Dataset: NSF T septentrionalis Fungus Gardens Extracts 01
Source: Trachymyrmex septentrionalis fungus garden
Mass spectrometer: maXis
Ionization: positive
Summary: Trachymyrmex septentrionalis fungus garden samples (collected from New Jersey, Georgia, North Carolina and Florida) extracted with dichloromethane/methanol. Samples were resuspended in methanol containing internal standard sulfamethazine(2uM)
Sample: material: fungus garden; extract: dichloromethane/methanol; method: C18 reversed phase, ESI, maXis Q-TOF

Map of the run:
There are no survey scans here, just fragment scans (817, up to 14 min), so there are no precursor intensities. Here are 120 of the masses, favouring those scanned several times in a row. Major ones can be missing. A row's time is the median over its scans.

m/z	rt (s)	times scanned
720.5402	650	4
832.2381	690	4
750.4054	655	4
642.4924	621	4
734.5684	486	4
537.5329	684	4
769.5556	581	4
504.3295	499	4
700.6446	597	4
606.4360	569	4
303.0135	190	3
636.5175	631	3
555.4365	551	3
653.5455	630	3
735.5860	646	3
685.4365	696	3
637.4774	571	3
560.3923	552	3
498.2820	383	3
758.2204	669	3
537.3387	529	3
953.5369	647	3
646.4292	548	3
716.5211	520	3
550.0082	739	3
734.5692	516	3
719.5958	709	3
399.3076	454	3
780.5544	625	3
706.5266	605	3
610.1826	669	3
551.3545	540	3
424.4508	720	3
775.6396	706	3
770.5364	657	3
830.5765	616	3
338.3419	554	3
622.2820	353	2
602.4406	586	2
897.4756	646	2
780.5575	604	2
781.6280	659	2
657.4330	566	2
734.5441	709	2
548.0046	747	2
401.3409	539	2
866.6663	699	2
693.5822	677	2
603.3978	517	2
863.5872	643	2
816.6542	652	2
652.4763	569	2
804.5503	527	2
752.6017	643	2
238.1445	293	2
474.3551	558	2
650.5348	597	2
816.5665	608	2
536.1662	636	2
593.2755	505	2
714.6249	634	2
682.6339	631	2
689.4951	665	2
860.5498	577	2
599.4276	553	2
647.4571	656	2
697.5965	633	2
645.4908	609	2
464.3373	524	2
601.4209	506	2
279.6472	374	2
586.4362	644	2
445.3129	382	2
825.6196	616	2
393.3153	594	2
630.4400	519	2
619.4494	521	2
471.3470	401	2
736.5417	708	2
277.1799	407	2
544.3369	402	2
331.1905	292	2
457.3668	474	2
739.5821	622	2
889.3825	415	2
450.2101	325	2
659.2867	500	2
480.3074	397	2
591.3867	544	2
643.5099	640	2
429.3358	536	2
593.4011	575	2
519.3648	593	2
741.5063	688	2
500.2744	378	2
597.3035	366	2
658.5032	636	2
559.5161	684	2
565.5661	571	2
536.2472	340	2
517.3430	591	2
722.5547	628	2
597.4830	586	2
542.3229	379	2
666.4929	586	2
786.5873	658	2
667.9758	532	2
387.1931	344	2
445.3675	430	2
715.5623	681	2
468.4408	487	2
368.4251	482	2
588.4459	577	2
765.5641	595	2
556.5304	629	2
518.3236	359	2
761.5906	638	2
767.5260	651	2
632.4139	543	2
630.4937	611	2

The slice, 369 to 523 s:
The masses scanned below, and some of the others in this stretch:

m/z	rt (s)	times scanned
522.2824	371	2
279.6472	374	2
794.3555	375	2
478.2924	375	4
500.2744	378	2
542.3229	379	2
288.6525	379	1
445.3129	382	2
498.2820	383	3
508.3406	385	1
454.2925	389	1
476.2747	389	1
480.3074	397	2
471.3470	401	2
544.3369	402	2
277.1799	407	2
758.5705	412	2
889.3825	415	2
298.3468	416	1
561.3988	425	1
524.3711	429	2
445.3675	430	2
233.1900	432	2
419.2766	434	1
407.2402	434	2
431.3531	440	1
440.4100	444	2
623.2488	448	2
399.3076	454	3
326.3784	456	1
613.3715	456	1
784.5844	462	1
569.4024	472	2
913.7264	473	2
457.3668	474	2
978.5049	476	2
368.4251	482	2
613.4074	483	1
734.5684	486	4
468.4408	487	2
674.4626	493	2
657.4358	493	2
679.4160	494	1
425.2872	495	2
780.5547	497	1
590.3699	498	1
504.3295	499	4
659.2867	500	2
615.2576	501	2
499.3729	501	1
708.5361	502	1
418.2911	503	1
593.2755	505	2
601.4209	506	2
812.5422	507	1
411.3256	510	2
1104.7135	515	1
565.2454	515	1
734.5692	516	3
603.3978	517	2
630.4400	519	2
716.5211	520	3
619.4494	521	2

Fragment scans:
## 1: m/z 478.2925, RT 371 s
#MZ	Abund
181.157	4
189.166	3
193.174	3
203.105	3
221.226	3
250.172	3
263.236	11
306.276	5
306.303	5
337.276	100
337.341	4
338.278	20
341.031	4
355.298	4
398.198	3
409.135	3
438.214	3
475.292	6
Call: LPE 18:2, C23H44NO7P, [M+H]+; lysophosphatidylethanolamine by its class-specific fragments.
Peak assignments:
- 263.236 C18H31O+

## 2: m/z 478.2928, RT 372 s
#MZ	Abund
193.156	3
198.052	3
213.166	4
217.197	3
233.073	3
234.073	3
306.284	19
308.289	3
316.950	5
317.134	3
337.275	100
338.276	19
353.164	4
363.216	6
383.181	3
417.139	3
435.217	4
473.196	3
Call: LPE 18:2, C23H44NO7P, [M+H]+; lysophosphatidylethanolamine by its class-specific fragments.

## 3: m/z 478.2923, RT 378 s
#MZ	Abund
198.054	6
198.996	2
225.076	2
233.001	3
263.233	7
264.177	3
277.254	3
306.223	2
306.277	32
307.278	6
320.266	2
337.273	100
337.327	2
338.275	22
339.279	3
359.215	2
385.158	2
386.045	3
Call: Lipid: LPE 18:2 (C23H44NO7P, [M+H]+). Double-bond position and branching are not determined.
Peak assignments:
- 337.273 C21H37O3+
- 198.054 C12H8NO2+

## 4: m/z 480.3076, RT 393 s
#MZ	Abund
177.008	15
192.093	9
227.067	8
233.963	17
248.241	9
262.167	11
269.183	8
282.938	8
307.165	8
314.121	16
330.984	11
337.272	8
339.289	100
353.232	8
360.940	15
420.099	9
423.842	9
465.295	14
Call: [M+H]+ of LPE 18:1, C23H46NO7P (rule-based lipid annotation). The chain is known only by its carbons and double bonds.
Peak assignments:
- 339.289 C21H39O3+
- 337.272 C21H37O3+
- 227.067 C7H16O6P+

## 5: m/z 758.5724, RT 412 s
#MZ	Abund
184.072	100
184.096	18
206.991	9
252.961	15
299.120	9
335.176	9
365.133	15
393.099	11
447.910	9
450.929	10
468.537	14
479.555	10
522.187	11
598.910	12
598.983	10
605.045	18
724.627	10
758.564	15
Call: Level 3: PC 34:2 | C42H80NO8P | [M+H]+. Only the total of carbons and double bonds is known.
Peak assignments:
- 758.564 C42H81NO8P+ (precursor)
- 479.555 C34H71+
- 335.176 C19H28O3P+
- 184.096 C9H14NO3+
- 184.072 C5H15NO4P+

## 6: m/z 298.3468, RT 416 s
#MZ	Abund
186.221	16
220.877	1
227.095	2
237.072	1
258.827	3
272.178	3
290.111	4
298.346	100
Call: Composition C20H44N+; not identified further.
Peak assignments:
- 298.346 C20H44N+ (precursor)
- 186.221 C12H28N+

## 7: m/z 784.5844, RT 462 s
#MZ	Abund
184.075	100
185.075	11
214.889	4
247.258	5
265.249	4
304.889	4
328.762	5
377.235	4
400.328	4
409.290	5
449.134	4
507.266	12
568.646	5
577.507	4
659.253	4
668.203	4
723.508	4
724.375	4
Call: Likely the lipid PC 36:3 (C44H82NO8P, [M+H]+).
Peak assignments:
- 409.290 C31H37+
- 184.075 C12H10NO+

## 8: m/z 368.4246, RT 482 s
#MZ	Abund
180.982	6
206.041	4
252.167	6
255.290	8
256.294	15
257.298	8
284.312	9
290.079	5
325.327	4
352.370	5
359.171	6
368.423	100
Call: Best ion formula, uncertain: C25H54N+.

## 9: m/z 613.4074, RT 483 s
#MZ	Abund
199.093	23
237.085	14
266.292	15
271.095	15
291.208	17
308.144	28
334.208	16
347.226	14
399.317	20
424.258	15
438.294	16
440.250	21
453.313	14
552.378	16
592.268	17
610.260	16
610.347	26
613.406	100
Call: Composition C35H58NaO7+; not identified further. Another ion of the same compound would help confirm this.

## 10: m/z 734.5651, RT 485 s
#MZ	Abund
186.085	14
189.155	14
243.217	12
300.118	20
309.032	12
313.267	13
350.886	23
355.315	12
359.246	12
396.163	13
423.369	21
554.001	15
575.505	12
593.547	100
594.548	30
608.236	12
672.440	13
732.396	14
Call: Composition C40H81NO8P+; not identified further. This scan alone may not settle the call.

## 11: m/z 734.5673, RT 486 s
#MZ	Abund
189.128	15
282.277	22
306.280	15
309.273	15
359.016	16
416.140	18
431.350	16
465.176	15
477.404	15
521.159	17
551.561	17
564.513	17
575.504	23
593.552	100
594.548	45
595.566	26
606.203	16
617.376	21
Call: PE 35:0, C40H80NO8P, [M+H]+; phosphatidylethanolamine by its class-specific fragments.
Peak assignments:
- 595.566 C38H75O4+
- 594.548 C37H72NO4+
- 593.552 C38H73O4+
- 575.504 C37H67O4+
- 477.404 C27H58O4P+
- 306.280 C20H36NO+

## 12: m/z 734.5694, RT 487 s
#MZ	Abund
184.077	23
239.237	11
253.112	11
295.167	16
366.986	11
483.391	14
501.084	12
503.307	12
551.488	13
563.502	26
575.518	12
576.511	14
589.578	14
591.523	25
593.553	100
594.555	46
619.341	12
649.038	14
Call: Composition C40H81NO8P+; not identified further. Likely class: Glycerophospholipids.
Peak assignments:
- 593.553 C38H73O4+
- 591.523 C37H69NO4+•
- 576.511 C33H71NO4P+
- 575.518 C34H72O4P+
- 563.502 C36H67O4+
- 295.167 C13H28O5P+
- 239.237 C16H31O+

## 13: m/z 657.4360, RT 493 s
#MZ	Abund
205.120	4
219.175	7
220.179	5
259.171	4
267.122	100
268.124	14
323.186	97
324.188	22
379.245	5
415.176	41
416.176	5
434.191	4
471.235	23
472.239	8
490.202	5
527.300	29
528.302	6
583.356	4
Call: [M+H]+ of C39H60O8; best candidate, uncertain: CC(C)(C)c1cc(CCC(=O)OCC(CO)(CO)COC(=O)CCc2cc(C(C)(C)C)c(O)c(C(C)(C)C)c2)cc(C(C)(C)C)c1O. Likely class: Benzene and substituted derivatives.
Ranked candidates for C39H60O8 [M+H]+:
- CC(C)(C)c1cc(CCC(=O)OCC(CO)(CO)COC(=O)CCc2cc(C(C)(C)C)c(O)c(C(C)(C)C)c2)cc(C(C)(C)C)c1O, p=63%
- CC(C)(C)c1cc(CCC(=O)OCC(C)(COC(=O)CCc2cc(C(C)(C)C)c(O)c(C(C)(C)C)c2)C(O)O)cc(C(C)(C)C)c1O, p=7%
- not listed, p=30%
Peak assignments:
- 527.300 C31H43O7+
- 471.235 C27H35O7+
- 415.176 C23H27O7+
- 323.186 C18H27O5+
- 267.122 C14H19O5+

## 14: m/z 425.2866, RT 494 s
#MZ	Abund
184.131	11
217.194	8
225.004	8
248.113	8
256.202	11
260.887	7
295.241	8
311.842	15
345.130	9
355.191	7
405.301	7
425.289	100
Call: Best ion formula, uncertain: C22H42NaO6+. Another ion of the same compound would help confirm this.

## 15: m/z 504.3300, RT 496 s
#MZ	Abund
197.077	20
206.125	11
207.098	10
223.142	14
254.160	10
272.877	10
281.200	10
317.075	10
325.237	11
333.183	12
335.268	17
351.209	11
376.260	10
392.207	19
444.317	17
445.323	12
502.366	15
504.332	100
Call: Best ion formula, uncertain: C27H47NNaO6+. This scan alone may not settle the call.

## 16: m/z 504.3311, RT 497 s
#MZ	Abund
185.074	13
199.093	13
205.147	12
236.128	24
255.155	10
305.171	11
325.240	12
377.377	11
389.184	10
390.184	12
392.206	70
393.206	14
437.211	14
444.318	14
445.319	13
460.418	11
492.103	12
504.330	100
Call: Best ion formula, uncertain: C27H47NNaO6+. This scan alone may not settle the call.

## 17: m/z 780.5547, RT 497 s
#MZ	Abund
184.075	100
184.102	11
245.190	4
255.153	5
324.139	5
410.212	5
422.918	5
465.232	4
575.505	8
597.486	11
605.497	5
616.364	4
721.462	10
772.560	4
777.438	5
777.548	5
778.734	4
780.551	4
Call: Likely the lipid PC 36:5 (C44H78NO8P, [M+H]+).
Peak assignments:
- 780.551 C44H79NO8P+ (precursor)
- 575.505 C37H67O4+
- 324.139 C23H18NO+
- 245.190 C17H25O+
- 184.075 C12H10NO+

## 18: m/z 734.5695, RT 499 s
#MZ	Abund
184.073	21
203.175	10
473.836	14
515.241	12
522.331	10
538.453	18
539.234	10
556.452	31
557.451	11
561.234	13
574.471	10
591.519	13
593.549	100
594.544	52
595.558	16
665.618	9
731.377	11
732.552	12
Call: Composition C40H81NO8P+; not identified further. Likely class: Glycerophospholipids.
Peak assignments:
- 594.544 C37H72NO4+
- 593.549 C38H73O4+
- 184.073 C5H15NO4P+

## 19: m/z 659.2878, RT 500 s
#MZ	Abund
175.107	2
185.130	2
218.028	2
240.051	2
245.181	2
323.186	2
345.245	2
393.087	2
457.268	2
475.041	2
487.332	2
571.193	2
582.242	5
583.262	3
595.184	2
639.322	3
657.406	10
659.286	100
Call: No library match. No formula scored well.

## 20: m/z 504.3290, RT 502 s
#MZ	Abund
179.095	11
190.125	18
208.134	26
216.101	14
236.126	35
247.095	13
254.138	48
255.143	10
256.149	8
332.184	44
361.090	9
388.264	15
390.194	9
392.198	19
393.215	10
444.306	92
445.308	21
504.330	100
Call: Best ion formula, uncertain: C27H47NNaO6+.
Peak assignments:
- 504.330 C27H47NNaO6+ (precursor)
- 444.306 C25H43NNaO4+ (C2H4O2 lost)
- 332.184 C17H27NNaO4+
- 254.138 C13H20NO4+
- 247.095 C12H16NaO4+
- 236.126 C11H19NNaO3+
- 216.101 C13H14NO2+
- 208.134 C12H18NO2+
- 179.095 C10H13NO2+•

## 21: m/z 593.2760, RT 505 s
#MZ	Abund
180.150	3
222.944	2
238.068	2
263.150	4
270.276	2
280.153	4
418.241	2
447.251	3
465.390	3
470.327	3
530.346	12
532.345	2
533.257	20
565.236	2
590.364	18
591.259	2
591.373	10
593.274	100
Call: Best ion formula, uncertain: C35H37N4O5+. This scan alone may not settle the call.

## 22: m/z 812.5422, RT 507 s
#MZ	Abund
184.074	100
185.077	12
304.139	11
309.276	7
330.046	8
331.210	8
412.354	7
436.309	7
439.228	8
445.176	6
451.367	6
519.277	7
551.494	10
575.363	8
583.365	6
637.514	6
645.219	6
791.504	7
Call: Likely the lipid PC 36:5;O2 (C44H78NO10P, [M+H]+).
Peak assignments:
- 637.514 C35H74O7P+
- 445.176 C24H30O6P+
- 439.228 C30H31O3+
- 331.210 C17H31O6+
- 304.139 C13H22NO7+
- 184.074 C5H15NO4P+

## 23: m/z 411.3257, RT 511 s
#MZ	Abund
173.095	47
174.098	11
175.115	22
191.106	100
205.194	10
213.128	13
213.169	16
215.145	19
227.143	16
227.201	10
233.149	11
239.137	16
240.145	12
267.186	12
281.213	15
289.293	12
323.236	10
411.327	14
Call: Composition C28H43O2+; not identified further.
Peak assignments:
- 411.327 C28H43O2+ (precursor)
- 323.236 C23H31O+ (C5H12O lost)
- 227.201 C14H27O2+
- 227.143 C16H19O+
- 213.128 C15H17O+
- 205.194 C15H25+
- 191.106 C12H15O2+
- 173.095 C12H13O+

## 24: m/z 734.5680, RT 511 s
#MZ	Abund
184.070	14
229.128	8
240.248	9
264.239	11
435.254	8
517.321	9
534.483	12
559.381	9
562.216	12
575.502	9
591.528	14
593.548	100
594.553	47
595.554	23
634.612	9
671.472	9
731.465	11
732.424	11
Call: Composition C40H81NO8P+; not identified further.

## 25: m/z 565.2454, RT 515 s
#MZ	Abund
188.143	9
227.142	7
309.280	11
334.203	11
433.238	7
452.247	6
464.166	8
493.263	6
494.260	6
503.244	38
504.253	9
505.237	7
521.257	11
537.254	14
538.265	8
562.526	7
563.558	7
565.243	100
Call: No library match. No formula scored well. Precursor loses CO2 to 521.257.

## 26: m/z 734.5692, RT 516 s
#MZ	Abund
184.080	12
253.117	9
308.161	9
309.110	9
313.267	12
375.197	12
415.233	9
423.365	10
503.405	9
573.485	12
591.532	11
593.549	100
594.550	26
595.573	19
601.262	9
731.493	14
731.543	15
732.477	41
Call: PE 35:0, C40H80NO8P, [M+H]+; phosphatidylethanolamine by its class-specific fragments.
Peak assignments:
- 593.549 C38H73O4+
- 591.532 C38H71O4+
- 573.485 C37H65O4+
- 308.161 C13H27NO5P+

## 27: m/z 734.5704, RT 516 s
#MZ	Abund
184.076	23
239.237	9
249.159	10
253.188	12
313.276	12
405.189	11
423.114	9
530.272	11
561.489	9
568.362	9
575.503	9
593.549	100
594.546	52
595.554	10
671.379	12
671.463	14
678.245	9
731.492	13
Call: Best ion formula, uncertain: C40H81NO8P+. Likely class: Glycerophospholipids.
Peak assignments:
- 594.546 C37H72NO4+
- 593.549 C38H73O4+
- 575.503 C37H67O4+
- 313.276 C22H35N+•
- 239.237 C16H31O+
- 184.076 C12H10NO+

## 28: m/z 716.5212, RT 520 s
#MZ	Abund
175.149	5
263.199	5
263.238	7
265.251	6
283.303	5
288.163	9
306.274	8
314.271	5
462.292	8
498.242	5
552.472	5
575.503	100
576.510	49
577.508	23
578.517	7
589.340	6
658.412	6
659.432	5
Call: PE 34:2, C39H74NO8P, [M+H]+; phosphatidylethanolamine by its class-specific fragments. Only the total of carbons and double bonds is known.
Peak assignments:
- 576.510 C33H71NO4P+
- 575.503 C37H67O4+
- 552.472 C30H67NO5P+
- 263.238 C18H31O+

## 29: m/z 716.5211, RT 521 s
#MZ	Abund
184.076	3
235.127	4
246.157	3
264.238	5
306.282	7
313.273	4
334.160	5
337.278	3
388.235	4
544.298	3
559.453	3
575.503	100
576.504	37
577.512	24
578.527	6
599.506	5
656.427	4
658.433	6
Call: phosphatidylethanolamine; PE 34:2; C39H74NO8P; [M+H]+. Only the total of carbons and double bonds is known.
Peak assignments:
- 575.503 C37H67O4+

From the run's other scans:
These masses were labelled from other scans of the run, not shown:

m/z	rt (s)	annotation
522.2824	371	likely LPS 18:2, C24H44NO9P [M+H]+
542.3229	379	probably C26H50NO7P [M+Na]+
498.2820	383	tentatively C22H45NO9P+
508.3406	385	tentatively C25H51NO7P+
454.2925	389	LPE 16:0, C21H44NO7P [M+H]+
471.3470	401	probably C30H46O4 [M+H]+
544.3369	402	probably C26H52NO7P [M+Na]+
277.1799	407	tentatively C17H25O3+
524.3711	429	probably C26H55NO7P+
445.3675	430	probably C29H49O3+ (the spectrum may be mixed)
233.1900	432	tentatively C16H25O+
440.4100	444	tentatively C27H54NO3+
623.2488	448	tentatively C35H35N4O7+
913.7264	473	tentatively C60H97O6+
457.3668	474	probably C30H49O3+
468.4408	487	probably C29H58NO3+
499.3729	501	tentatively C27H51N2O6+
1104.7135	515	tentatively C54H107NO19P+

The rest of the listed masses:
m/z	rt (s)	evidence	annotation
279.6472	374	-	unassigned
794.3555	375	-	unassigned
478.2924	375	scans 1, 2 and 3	LPE 18:2, C23H44NO7P [M+H]+
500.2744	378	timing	probably [M+Na]+ of the molecule that gives 478.2924 (LPE 18:2)
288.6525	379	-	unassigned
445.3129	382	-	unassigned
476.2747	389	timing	probably [M+Na]+ of the molecule that gives 454.2925 (LPE 16:0)
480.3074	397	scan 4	LPE 18:1, C23H46NO7P [M+H]+
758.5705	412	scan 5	PC 34:2, C42H80NO8P [M+H]+
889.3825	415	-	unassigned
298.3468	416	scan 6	C20H44N+
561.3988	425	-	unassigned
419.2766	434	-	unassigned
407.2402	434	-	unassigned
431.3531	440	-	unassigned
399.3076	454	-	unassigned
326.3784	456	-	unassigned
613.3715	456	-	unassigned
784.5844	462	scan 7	likely PC 36:3, C44H82NO8P [M+H]+
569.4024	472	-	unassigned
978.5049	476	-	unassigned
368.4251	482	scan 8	tentatively C25H54N+
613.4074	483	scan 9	probably C35H58NaO7+
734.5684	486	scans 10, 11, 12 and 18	PE 35:0, C40H80NO8P [M+H]+
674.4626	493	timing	probably [M+NH4]+ of the molecule that gives 657.4358 (C39H60O8), usually a lab contaminant
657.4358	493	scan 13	tentatively CC(C)(C)c1cc(CCC(=O)OCC(CO)(CO)COC(=O)CCc2cc(C(C)(C)C)c(O)c(C(C)(C)C)c2)cc(C(C)(C)C)c1O, C39H60O8 [M+H]+, usually a lab contaminant
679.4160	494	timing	probably [M+Na]+ of the molecule that gives 657.4358 (C39H60O8), usually a lab contaminant
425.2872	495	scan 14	tentatively C22H42NaO6+
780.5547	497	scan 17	likely PC 36:5, C44H78NO8P [M+H]+
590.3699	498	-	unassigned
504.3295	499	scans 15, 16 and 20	tentatively C27H47NNaO6+
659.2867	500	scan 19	unassigned
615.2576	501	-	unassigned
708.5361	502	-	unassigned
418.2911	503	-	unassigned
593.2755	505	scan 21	tentatively C35H37N4O5+
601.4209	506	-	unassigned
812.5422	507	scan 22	likely PC 36:5;O2, C44H78NO10P [M+H]+
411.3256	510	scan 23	C28H43O2+
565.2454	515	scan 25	unassigned
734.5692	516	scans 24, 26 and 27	PE 35:0, C40H80NO8P [M+H]+
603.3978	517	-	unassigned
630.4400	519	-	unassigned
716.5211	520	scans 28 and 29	PE 34:2, C39H74NO8P [M+H]+
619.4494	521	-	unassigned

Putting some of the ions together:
- At 375 s, 2 masses probably come from one molecule, LPE 18:2 (C23H44NO7P): 478.2924 [M+H]+ and 500.2744 [M+Na]+.
- At 389 s, 2 masses probably come from one molecule, LPE 16:0 (C21H44NO7P): 454.2925 [M+H]+ and 476.2747 [M+Na]+.
- At 493 s, 3 masses probably come from one molecule, tentatively CC(C)(C)c1cc(CCC(=O)OCC(CO)(CO)COC(=O)CCc2cc(C(C)(C)C)c(O)c(C(C)(C)C)c2)cc(C(C)(C)C)c1O (C39H60O8), usually a lab contaminant: 657.4358 [M+H]+, 679.4160 [M+Na]+ and 674.4626 [M+NH4]+.